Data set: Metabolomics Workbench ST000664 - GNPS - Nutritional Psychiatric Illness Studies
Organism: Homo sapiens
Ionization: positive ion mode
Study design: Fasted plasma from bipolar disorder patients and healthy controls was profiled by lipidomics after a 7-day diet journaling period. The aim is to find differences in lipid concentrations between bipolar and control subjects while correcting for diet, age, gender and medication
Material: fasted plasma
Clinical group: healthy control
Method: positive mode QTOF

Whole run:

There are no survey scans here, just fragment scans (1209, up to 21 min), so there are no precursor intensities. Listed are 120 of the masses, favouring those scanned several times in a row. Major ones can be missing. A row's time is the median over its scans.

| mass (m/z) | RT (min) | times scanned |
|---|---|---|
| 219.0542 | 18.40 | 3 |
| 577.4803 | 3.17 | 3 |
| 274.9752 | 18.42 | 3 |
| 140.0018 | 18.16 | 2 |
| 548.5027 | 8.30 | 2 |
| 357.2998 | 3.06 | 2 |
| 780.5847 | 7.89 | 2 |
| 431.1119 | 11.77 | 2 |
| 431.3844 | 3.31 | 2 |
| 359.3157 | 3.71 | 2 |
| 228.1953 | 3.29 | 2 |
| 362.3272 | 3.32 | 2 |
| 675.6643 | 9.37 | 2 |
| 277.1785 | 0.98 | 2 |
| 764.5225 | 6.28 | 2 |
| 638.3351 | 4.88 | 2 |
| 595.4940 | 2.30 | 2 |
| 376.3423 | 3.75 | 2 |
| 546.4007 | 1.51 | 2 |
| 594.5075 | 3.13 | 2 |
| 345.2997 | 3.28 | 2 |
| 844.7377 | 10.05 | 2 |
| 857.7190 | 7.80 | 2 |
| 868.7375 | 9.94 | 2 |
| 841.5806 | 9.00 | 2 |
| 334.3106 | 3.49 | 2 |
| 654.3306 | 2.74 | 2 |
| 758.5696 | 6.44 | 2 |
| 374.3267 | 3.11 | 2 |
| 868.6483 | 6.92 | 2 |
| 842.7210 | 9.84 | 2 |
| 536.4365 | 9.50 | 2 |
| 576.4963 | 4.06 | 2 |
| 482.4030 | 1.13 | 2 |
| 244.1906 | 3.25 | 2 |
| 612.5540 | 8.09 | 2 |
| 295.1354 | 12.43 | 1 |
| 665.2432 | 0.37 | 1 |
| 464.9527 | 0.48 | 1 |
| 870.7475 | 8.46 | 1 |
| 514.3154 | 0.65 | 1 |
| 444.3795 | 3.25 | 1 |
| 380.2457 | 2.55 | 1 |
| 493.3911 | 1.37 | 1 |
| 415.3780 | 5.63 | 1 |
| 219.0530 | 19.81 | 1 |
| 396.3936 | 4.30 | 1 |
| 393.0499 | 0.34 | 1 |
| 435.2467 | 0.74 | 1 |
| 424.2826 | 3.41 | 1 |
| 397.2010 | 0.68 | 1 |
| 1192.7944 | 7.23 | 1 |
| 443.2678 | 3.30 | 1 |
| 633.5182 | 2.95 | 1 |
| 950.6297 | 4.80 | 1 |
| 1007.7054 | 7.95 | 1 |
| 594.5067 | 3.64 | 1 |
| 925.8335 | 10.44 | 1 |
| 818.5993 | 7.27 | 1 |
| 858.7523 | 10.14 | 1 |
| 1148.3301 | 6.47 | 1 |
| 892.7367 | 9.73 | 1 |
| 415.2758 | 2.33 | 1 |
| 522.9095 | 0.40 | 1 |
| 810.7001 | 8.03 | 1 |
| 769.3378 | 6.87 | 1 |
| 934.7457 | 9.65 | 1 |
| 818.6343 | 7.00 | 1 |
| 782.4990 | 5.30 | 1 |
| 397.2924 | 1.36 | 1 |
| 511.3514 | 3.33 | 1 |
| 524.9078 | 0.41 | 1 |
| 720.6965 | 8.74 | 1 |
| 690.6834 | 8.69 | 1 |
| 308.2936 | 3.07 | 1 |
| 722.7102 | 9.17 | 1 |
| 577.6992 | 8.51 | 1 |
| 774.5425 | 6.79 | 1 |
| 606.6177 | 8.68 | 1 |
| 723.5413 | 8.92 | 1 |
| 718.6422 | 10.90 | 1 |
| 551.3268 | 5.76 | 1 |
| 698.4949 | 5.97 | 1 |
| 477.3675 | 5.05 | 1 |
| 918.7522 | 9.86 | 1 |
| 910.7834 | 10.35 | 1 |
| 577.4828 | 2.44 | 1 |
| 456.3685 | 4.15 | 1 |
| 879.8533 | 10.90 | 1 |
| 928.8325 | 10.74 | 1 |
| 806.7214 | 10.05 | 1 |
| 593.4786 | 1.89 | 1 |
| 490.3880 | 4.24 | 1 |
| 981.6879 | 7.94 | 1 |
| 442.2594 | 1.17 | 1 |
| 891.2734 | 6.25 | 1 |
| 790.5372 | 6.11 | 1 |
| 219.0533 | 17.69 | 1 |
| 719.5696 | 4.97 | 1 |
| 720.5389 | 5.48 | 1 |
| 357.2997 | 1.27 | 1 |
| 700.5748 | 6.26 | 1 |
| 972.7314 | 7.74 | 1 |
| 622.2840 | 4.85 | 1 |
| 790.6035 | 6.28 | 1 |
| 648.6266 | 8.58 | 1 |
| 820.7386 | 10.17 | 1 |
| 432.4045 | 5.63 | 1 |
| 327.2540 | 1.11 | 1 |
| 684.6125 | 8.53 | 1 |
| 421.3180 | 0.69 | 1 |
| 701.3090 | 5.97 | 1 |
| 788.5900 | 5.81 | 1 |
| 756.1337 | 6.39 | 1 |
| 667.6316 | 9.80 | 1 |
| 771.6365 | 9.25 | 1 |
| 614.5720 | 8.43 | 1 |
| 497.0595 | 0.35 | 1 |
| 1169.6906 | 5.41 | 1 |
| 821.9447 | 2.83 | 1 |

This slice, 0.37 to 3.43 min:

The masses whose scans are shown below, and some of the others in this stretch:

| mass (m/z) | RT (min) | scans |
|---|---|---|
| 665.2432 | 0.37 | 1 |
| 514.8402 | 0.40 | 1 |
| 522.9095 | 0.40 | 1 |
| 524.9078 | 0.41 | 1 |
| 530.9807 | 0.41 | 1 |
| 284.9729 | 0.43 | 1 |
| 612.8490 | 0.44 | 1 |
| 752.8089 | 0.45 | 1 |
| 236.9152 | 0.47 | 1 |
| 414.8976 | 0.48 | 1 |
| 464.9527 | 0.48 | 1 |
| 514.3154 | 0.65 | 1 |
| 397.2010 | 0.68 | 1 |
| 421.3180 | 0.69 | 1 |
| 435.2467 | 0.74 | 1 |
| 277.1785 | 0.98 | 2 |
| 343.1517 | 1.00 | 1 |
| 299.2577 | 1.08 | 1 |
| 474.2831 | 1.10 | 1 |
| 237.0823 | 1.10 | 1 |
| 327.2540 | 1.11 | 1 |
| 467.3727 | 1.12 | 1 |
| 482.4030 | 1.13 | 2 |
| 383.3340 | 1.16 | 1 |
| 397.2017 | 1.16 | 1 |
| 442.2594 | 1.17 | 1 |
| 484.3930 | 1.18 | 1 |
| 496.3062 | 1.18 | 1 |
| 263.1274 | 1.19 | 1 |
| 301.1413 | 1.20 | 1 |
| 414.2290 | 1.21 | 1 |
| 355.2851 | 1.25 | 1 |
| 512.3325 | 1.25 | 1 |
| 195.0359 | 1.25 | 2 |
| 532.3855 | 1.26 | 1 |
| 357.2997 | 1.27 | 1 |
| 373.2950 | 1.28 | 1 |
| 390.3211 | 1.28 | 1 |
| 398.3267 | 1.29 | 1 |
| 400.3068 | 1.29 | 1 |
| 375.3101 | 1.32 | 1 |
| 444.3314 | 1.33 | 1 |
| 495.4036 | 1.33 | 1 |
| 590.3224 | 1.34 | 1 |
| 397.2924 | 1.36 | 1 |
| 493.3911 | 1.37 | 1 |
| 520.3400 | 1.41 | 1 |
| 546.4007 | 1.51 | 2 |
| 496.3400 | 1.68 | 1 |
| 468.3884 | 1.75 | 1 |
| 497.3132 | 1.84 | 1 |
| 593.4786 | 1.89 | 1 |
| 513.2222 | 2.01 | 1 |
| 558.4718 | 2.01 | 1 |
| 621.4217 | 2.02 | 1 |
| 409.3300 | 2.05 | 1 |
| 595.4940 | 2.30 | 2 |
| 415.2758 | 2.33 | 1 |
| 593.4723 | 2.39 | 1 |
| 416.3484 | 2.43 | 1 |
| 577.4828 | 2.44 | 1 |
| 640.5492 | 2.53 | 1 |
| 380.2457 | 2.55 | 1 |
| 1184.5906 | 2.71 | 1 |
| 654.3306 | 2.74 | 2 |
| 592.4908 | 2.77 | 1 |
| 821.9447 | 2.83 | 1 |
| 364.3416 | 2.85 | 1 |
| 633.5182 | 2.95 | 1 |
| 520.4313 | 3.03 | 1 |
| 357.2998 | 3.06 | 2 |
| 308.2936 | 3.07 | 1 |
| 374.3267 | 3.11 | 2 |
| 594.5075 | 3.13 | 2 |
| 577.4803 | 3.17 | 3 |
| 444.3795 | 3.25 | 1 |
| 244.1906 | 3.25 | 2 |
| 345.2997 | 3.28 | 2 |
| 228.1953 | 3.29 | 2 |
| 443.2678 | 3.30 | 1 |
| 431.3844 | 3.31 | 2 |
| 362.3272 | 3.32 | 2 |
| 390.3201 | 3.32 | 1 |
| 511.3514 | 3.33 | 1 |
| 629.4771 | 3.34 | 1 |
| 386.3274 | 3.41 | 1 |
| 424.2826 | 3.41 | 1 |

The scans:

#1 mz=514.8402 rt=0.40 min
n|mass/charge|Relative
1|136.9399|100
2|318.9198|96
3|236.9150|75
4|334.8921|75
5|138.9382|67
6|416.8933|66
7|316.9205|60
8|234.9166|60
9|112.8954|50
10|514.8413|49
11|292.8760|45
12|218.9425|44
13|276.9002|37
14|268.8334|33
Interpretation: Likely inorganic or metal-containing ion. (p = 0.80)

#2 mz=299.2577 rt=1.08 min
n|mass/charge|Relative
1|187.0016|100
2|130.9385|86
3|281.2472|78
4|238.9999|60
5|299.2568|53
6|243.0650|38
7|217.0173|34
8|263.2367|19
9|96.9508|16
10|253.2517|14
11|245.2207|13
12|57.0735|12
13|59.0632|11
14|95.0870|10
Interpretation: Neutral losses: H2O to 281.2472, 2 H2O to 263.2367, CH2O2 to 253.2517. Best ion formula, uncertain: C18H35O3+. Much of the strong signal is not assigned to this ion.

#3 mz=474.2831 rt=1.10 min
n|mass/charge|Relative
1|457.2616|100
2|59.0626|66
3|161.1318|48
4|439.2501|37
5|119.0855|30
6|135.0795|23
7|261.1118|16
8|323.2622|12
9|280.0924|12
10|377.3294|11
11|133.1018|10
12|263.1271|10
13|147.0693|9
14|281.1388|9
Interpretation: Neutral losses: H2O + NH3 to 439.2501. Low-mass fragments fit 133.1018 C10H13+, 119.0855 C9H11+.

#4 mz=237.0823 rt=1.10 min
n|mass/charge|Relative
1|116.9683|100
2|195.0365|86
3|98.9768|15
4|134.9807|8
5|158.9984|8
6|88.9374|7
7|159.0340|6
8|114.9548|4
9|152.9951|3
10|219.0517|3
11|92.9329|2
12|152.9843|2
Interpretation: Likely inorganic or metal-containing ion. (p = 0.93)

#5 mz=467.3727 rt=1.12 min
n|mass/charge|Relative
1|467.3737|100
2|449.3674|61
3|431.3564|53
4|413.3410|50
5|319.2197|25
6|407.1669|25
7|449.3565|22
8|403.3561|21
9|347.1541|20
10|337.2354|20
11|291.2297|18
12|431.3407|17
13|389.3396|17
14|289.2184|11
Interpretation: Neutral losses: 3 H2O to 413.3410, CH2O2 + H2O to 403.3561. Best ion formula, uncertain: C28H51O5+. This scan alone may not settle the call.

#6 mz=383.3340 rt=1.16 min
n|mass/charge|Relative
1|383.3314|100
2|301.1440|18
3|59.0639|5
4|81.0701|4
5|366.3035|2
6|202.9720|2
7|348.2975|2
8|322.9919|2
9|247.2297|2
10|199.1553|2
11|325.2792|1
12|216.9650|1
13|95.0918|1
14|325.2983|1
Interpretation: Neutral losses: H2O + NH3 to 348.2975. Low-mass fragments fit 81.0701 C6H9+.

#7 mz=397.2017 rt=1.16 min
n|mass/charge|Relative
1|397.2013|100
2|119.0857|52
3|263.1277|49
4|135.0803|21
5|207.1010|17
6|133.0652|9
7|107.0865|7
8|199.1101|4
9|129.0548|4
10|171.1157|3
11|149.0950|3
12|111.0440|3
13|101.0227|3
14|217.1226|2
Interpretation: Best ion formula, uncertain: C24H29O5+. (p = 0.58).
Chance of each structure for C24H30O6 [M+H-H2O]+: Dimethyldibenzylidene sorbitol, Cc1ccc(C2OC3COC(c4ccc(C)c(C)c4)OC3C(C(O)CO)O2)cc1C (0.10); Cc1cc(C)cc(C2OC3COC(c4cc(C)cc(C)c4)OC3C(C(O)CO)O2)c1 (0.03); not listed (0.87)

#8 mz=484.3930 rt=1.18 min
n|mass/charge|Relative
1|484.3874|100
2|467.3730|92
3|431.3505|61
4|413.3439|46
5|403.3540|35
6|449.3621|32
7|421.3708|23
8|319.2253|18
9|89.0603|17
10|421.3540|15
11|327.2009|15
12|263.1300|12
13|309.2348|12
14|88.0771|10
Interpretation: Low-mass fragments fit 89.0603 C4H9O2+, 88.0771 C4H10NO+.

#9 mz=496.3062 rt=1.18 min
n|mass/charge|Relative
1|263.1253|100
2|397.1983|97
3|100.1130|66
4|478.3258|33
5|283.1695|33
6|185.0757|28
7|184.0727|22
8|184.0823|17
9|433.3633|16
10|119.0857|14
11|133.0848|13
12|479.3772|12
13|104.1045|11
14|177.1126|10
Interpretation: Low-mass fragments fit 119.0857 C9H11+, 100.1130 C6H14N+.

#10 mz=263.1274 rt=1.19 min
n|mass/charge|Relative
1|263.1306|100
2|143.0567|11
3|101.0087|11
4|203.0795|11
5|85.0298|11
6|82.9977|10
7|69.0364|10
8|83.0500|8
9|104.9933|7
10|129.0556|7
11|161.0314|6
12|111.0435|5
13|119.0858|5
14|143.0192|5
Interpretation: Best ion formula, uncertain: C15H19O4+. This scan alone may not settle the call.

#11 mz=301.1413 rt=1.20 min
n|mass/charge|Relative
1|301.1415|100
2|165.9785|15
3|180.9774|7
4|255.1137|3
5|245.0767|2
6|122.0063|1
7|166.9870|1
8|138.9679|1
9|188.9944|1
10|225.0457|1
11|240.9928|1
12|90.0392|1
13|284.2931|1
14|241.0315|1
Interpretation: Best ion formula, uncertain: C16H22NaO4+.

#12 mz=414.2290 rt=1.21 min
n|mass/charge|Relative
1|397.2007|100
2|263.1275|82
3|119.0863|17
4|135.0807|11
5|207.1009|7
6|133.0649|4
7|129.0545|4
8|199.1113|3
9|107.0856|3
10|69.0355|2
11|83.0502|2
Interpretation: Likely formula C24H28O5 ([M+NH4]+, ion C24H32NO5+). (p = 0.86)

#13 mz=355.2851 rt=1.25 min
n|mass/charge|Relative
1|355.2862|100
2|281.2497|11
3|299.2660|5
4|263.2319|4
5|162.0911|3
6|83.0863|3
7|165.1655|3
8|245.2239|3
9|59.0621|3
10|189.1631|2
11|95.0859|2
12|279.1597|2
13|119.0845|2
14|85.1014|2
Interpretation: Best ion formula, uncertain: C21H39O4+.

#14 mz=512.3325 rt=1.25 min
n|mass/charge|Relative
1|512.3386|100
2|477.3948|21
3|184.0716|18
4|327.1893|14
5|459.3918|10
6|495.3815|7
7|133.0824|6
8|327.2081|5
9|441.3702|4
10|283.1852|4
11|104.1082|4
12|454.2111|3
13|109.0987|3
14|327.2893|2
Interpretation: Composition C24H51NO8P+; not identified further. This scan alone may not settle the call.

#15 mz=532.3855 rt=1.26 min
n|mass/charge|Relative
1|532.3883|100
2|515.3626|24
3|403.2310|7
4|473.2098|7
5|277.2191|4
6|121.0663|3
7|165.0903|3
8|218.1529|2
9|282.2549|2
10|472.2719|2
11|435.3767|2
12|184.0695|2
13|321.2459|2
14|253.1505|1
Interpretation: Neutral losses: NH3 to 515.3626. Tentatively CC(C)(C)CC(C)(C)c1ccc(OCCOCCOCCOCCOCCOCCOCCO)cc1 (C28H50O8, [M+NH4]+). This scan alone may not settle the call. (p = 0.64).
Chance of each structure for C28H50O8 [M+NH4]+: CC(C)(C)CC(C)(C)c1ccc(OCCOCCOCCOCCOCCOCCOCCO)cc1 (0.64); CCCCCC(C)(C)c1ccc(OCCOCCOCCOCCOCCOCCOCCO)cc1 (0.04); not listed (0.32)

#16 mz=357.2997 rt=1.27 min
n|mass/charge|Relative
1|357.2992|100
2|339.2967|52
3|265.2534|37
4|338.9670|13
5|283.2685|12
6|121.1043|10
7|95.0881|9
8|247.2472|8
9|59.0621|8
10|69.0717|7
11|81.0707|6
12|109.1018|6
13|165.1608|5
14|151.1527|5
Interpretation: Composition C21H41O4+; not identified further. This scan alone may not settle the call.

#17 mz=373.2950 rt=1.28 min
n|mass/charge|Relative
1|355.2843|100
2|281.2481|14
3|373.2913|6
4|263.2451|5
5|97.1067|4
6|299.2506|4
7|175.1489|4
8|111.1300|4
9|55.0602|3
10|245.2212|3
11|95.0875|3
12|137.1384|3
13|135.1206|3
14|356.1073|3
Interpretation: Neutral losses: H2O to 355.2843. Best ion formula, uncertain: C21H41O5+. This ion alone may not settle the call. (p = 0.79)

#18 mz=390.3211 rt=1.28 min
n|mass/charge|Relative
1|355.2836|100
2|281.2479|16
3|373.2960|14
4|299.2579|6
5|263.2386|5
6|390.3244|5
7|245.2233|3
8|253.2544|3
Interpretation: Neutral losses: NH3 to 373.2960, H2O + NH3 to 355.2836. Fragments: 355.2836 C21H39O4+, 281.2479 C18H33O2+. Likely formula C21H40O5 ([M+NH4]+, ion C21H44NO5+). (p = 0.99)

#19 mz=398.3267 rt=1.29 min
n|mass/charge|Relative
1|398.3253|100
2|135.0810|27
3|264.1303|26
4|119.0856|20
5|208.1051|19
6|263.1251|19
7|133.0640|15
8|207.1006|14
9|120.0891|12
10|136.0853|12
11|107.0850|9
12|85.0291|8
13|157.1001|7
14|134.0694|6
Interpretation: Best ion formula, uncertain: C23H44NO4+.

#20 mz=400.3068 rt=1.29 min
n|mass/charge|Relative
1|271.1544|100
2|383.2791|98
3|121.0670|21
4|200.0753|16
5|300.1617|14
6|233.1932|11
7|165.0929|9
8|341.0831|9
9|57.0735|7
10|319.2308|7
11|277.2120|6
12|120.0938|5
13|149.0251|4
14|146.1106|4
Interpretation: Ranked ion formulas (unconfirmed): C22H42NO5+ 0.59. Top candidate: [M+NH4]+ of C22H38O5. If C22H42NO5+: assigned product ions: 383.2791 C22H39O5+, 271.1544 C14H23O5+. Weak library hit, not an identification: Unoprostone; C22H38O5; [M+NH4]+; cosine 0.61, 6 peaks.

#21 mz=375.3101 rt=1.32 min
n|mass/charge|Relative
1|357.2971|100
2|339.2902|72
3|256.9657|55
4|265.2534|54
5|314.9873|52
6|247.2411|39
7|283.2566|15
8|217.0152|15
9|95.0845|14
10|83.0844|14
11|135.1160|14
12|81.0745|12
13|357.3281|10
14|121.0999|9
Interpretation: Neutral losses: 2 H2O to 339.2902. Best ion formula, uncertain: C21H43O5+. This ion alone may not settle the call.

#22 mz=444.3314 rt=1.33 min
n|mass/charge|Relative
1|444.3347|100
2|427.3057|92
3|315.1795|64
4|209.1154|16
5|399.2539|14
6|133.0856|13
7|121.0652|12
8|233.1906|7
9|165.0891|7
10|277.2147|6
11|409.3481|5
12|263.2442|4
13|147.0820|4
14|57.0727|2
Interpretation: Neutral losses: NH3 to 427.3057. Likely CC(C)(C)CC(C)(C)c1ccc(OCCOCCOCCOCCOCCO)cc1 (C24H42O6, [M+NH4]+). (p = 0.73). Class: Benzene and substituted derivatives.
Chance of each structure for C24H42O6 [M+NH4]+: CC(C)(C)CC(C)(C)c1ccc(OCCOCCOCCOCCOCCO)cc1 (0.73); CCCCCC(C)(C)c1ccc(OCCOCCOCCOCCOCCO)cc1 (0.05); not listed (0.22)

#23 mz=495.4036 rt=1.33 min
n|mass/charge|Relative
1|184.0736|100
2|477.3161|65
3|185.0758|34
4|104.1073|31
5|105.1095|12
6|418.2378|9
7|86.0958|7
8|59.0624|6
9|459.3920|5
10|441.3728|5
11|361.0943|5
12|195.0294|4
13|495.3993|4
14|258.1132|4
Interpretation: Low-mass fragments fit 104.1073 C5H14NO+, 86.0958 C5H12N+.

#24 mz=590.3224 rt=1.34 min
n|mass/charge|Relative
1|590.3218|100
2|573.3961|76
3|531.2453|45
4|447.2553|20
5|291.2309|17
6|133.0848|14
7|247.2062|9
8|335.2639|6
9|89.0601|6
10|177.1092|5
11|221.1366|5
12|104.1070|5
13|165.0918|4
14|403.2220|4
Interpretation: Best ion formula, uncertain: C30H50NNaO7P+. This scan alone may not settle the call. (p = 0.82)

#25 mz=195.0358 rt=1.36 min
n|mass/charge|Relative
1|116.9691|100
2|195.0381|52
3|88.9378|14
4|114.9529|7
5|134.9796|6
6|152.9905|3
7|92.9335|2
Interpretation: Likely inorganic or metal-containing ion. (p = 0.80)

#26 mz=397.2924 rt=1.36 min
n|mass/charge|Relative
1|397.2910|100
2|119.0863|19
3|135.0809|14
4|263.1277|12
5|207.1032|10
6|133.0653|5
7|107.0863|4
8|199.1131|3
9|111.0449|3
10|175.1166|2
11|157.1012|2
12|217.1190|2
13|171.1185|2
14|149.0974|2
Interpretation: A weak lead: MG 18:0;O, C21H42O5, [M+Na]+. This ion alone may not settle the call. (p = 0.57)

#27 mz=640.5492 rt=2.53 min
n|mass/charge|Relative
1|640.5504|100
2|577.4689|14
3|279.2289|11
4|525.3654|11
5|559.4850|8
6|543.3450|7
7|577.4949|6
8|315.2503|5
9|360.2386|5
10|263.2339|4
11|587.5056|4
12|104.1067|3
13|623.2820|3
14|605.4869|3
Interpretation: Best ion formula, uncertain: C38H74NO6+.

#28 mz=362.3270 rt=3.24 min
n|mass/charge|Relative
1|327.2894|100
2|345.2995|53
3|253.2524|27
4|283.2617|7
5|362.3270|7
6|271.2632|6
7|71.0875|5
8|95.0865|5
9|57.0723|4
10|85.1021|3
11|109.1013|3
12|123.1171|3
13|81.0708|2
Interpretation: Neutral losses: H2O + NH3 to 327.2894. Assigned product ions: 345.2995 C20H41O4+, 327.2894 C20H39O3+. Probably MG 17:0, C20H40O4, as [M+NH4]+. (p = 0.83)

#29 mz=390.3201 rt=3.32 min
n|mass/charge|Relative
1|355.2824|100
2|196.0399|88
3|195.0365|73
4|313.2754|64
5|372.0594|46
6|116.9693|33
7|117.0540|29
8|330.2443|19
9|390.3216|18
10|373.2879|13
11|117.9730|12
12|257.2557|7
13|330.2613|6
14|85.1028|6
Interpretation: Neutral losses: H2O + NH3 to 355.2824. Likely formula C21H40O5 ([M+NH4]+, ion C21H44NO5+).

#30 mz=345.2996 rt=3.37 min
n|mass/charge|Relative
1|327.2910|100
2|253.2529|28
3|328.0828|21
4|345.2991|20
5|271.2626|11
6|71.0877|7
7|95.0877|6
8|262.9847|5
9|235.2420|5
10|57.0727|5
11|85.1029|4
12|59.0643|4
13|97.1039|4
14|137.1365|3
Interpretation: Elutes with scan 28, and together they fit one molecule, C20H40O4, as [M+NH4]+ there and [M+H]+ here. Neutral losses: H2O to 327.2910. A weak lead: MG 17:0, C20H40O4, [M+H]+. This scan alone may not settle the call. (p = 0.68)

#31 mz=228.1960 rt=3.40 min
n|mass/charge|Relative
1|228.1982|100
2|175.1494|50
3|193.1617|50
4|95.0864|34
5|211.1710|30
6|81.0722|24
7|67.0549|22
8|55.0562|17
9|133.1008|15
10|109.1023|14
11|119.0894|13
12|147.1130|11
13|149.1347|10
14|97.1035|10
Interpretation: Neutral losses: NH3 to 211.1710. Composition C13H26NO2+; not identified further. This scan alone may not settle the call. (p = 0.98)

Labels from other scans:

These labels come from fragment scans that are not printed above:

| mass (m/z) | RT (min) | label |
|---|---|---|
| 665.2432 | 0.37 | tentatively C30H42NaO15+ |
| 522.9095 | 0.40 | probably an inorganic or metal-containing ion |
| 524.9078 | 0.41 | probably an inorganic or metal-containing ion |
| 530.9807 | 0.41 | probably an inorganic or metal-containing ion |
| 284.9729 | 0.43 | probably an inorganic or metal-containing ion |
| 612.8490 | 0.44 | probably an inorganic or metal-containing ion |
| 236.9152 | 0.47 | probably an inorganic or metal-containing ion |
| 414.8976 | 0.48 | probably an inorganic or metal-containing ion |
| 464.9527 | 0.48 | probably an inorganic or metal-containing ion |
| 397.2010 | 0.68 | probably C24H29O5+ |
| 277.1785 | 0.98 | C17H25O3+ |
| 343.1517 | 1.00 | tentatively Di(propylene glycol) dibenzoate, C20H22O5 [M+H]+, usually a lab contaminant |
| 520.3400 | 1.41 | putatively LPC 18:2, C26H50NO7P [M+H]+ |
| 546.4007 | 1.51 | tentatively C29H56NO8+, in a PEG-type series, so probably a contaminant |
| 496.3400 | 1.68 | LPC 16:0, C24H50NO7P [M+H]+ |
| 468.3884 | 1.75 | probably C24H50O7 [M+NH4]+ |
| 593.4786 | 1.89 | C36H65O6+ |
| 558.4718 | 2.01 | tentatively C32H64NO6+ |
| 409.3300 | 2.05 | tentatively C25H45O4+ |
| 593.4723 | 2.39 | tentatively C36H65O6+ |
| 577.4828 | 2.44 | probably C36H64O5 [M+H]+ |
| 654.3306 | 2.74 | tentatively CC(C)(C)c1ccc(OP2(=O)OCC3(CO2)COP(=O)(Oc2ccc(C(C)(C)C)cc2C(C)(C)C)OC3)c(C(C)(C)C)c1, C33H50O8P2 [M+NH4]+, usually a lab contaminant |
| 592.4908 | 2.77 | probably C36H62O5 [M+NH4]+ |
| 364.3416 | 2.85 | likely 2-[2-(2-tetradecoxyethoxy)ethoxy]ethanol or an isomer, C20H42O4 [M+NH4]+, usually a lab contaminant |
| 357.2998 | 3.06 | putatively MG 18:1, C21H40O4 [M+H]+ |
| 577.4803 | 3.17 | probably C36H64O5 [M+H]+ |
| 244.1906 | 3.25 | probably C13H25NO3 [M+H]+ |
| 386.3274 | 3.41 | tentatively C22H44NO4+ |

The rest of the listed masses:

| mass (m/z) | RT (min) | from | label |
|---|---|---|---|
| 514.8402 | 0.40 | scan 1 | probably an inorganic or metal-containing ion |
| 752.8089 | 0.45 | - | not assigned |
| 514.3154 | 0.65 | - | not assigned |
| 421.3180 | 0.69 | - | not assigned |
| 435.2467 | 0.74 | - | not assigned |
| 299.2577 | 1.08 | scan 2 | tentatively C18H35O3+ (the spectrum may be mixed) |
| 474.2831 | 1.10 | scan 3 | not assigned |
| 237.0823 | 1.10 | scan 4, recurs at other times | probably an inorganic or metal-containing ion (perhaps background, or a peak's tail) |
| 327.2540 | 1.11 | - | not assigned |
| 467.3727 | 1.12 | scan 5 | tentatively C28H51O5+ |
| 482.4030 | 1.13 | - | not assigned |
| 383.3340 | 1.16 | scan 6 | not assigned |
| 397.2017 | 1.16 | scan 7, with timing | probably [M+H]+ of the molecule that gives 414.2290 (C24H28O5) |
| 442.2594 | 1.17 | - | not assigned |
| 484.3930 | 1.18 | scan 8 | not assigned |
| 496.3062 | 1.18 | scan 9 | not assigned |
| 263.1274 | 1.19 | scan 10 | tentatively C15H19O4+ |
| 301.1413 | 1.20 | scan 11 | tentatively C16H22NaO4+ |
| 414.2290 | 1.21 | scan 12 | probably C24H28O5 [M+NH4]+ |
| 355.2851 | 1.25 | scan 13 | tentatively C21H39O4+ |
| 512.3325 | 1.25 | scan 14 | probably C24H51NO8P+ |
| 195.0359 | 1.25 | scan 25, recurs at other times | probably an inorganic or metal-containing ion (perhaps background, or a peak's tail) |
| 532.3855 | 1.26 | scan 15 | tentatively CC(C)(C)CC(C)(C)c1ccc(OCCOCCOCCOCCOCCOCCOCCO)cc1, C28H50O8 [M+NH4]+, usually a lab contaminant |
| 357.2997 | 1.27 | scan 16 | probably C21H41O4+ |
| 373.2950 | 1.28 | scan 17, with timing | probably [M+H]+ of the molecule that gives 390.3211 (C21H40O5) |
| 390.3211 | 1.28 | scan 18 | probably C21H40O5 [M+NH4]+ |
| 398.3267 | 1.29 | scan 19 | tentatively C23H44NO4+ |
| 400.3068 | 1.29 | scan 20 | not assigned |
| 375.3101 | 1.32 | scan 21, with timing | probably [M+H]+ of the molecule that gives 397.2924 (tentatively MG 18:0;O) |
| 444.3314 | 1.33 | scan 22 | likely CC(C)(C)CC(C)(C)c1ccc(OCCOCCOCCOCCOCCO)cc1, C24H42O6 [M+NH4]+, usually a lab contaminant |
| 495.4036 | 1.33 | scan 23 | not assigned |
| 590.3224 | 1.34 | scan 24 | tentatively C30H50NNaO7P+ |
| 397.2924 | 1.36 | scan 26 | tentatively MG 18:0;O, C21H42O5 [M+Na]+ |
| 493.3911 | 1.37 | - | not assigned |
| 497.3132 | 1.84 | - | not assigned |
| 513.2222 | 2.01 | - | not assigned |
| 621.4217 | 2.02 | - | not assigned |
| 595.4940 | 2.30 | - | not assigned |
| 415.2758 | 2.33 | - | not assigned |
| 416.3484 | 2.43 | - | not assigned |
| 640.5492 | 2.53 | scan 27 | tentatively C38H74NO6+ |
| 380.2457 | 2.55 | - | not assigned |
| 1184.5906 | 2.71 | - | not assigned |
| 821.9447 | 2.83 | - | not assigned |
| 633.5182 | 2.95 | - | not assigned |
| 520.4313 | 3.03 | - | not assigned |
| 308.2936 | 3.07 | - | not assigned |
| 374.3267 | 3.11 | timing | probably [M+NH4]+ of the molecule that gives 357.2998 (putatively MG 18:1) |
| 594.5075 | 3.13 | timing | probably [M+NH4]+ of the molecule that gives 577.4803 (C36H64O5) |
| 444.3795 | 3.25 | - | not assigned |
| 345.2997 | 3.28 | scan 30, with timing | probably [M+H]+ of the molecule that gives 362.3272 (likely MG 17:0) |
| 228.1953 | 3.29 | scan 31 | probably C13H26NO2+ |
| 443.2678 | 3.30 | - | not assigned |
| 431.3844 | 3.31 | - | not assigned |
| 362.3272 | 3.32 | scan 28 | likely MG 17:0, C20H40O4 [M+NH4]+ |
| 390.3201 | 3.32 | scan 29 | probably C21H40O5 [M+NH4]+ |
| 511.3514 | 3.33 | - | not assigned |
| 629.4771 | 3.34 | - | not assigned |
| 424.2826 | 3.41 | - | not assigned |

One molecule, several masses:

- At 1.21 min, 2 masses probably come from one molecule, C24H28O5: 414.2290 [M+NH4]+ and 397.2017 [M+H]+.
- At 1.28 min, 2 masses probably come from one molecule, C21H40O5: 390.3211 [M+NH4]+ and 373.2950 [M+H]+.
- At 1.36 min, 2 masses probably come from one molecule, tentatively MG 18:0;O (C21H42O5): 397.2924 [M+Na]+ and 375.3101 [M+H]+.
- At 3.06 min, 2 masses probably come from one molecule, putatively MG 18:1 (C21H40O4): 357.2998 [M+H]+ and 374.3267 [M+NH4]+.
- At 3.17 min, 2 masses probably come from one molecule, C36H64O5: 577.4803 [M+H]+ and 594.5075 [M+NH4]+.
- At 3.32 min, 2 masses probably come from one molecule, likely MG 17:0 (C20H40O4): 362.3272 [M+NH4]+ and 345.2997 [M+H]+.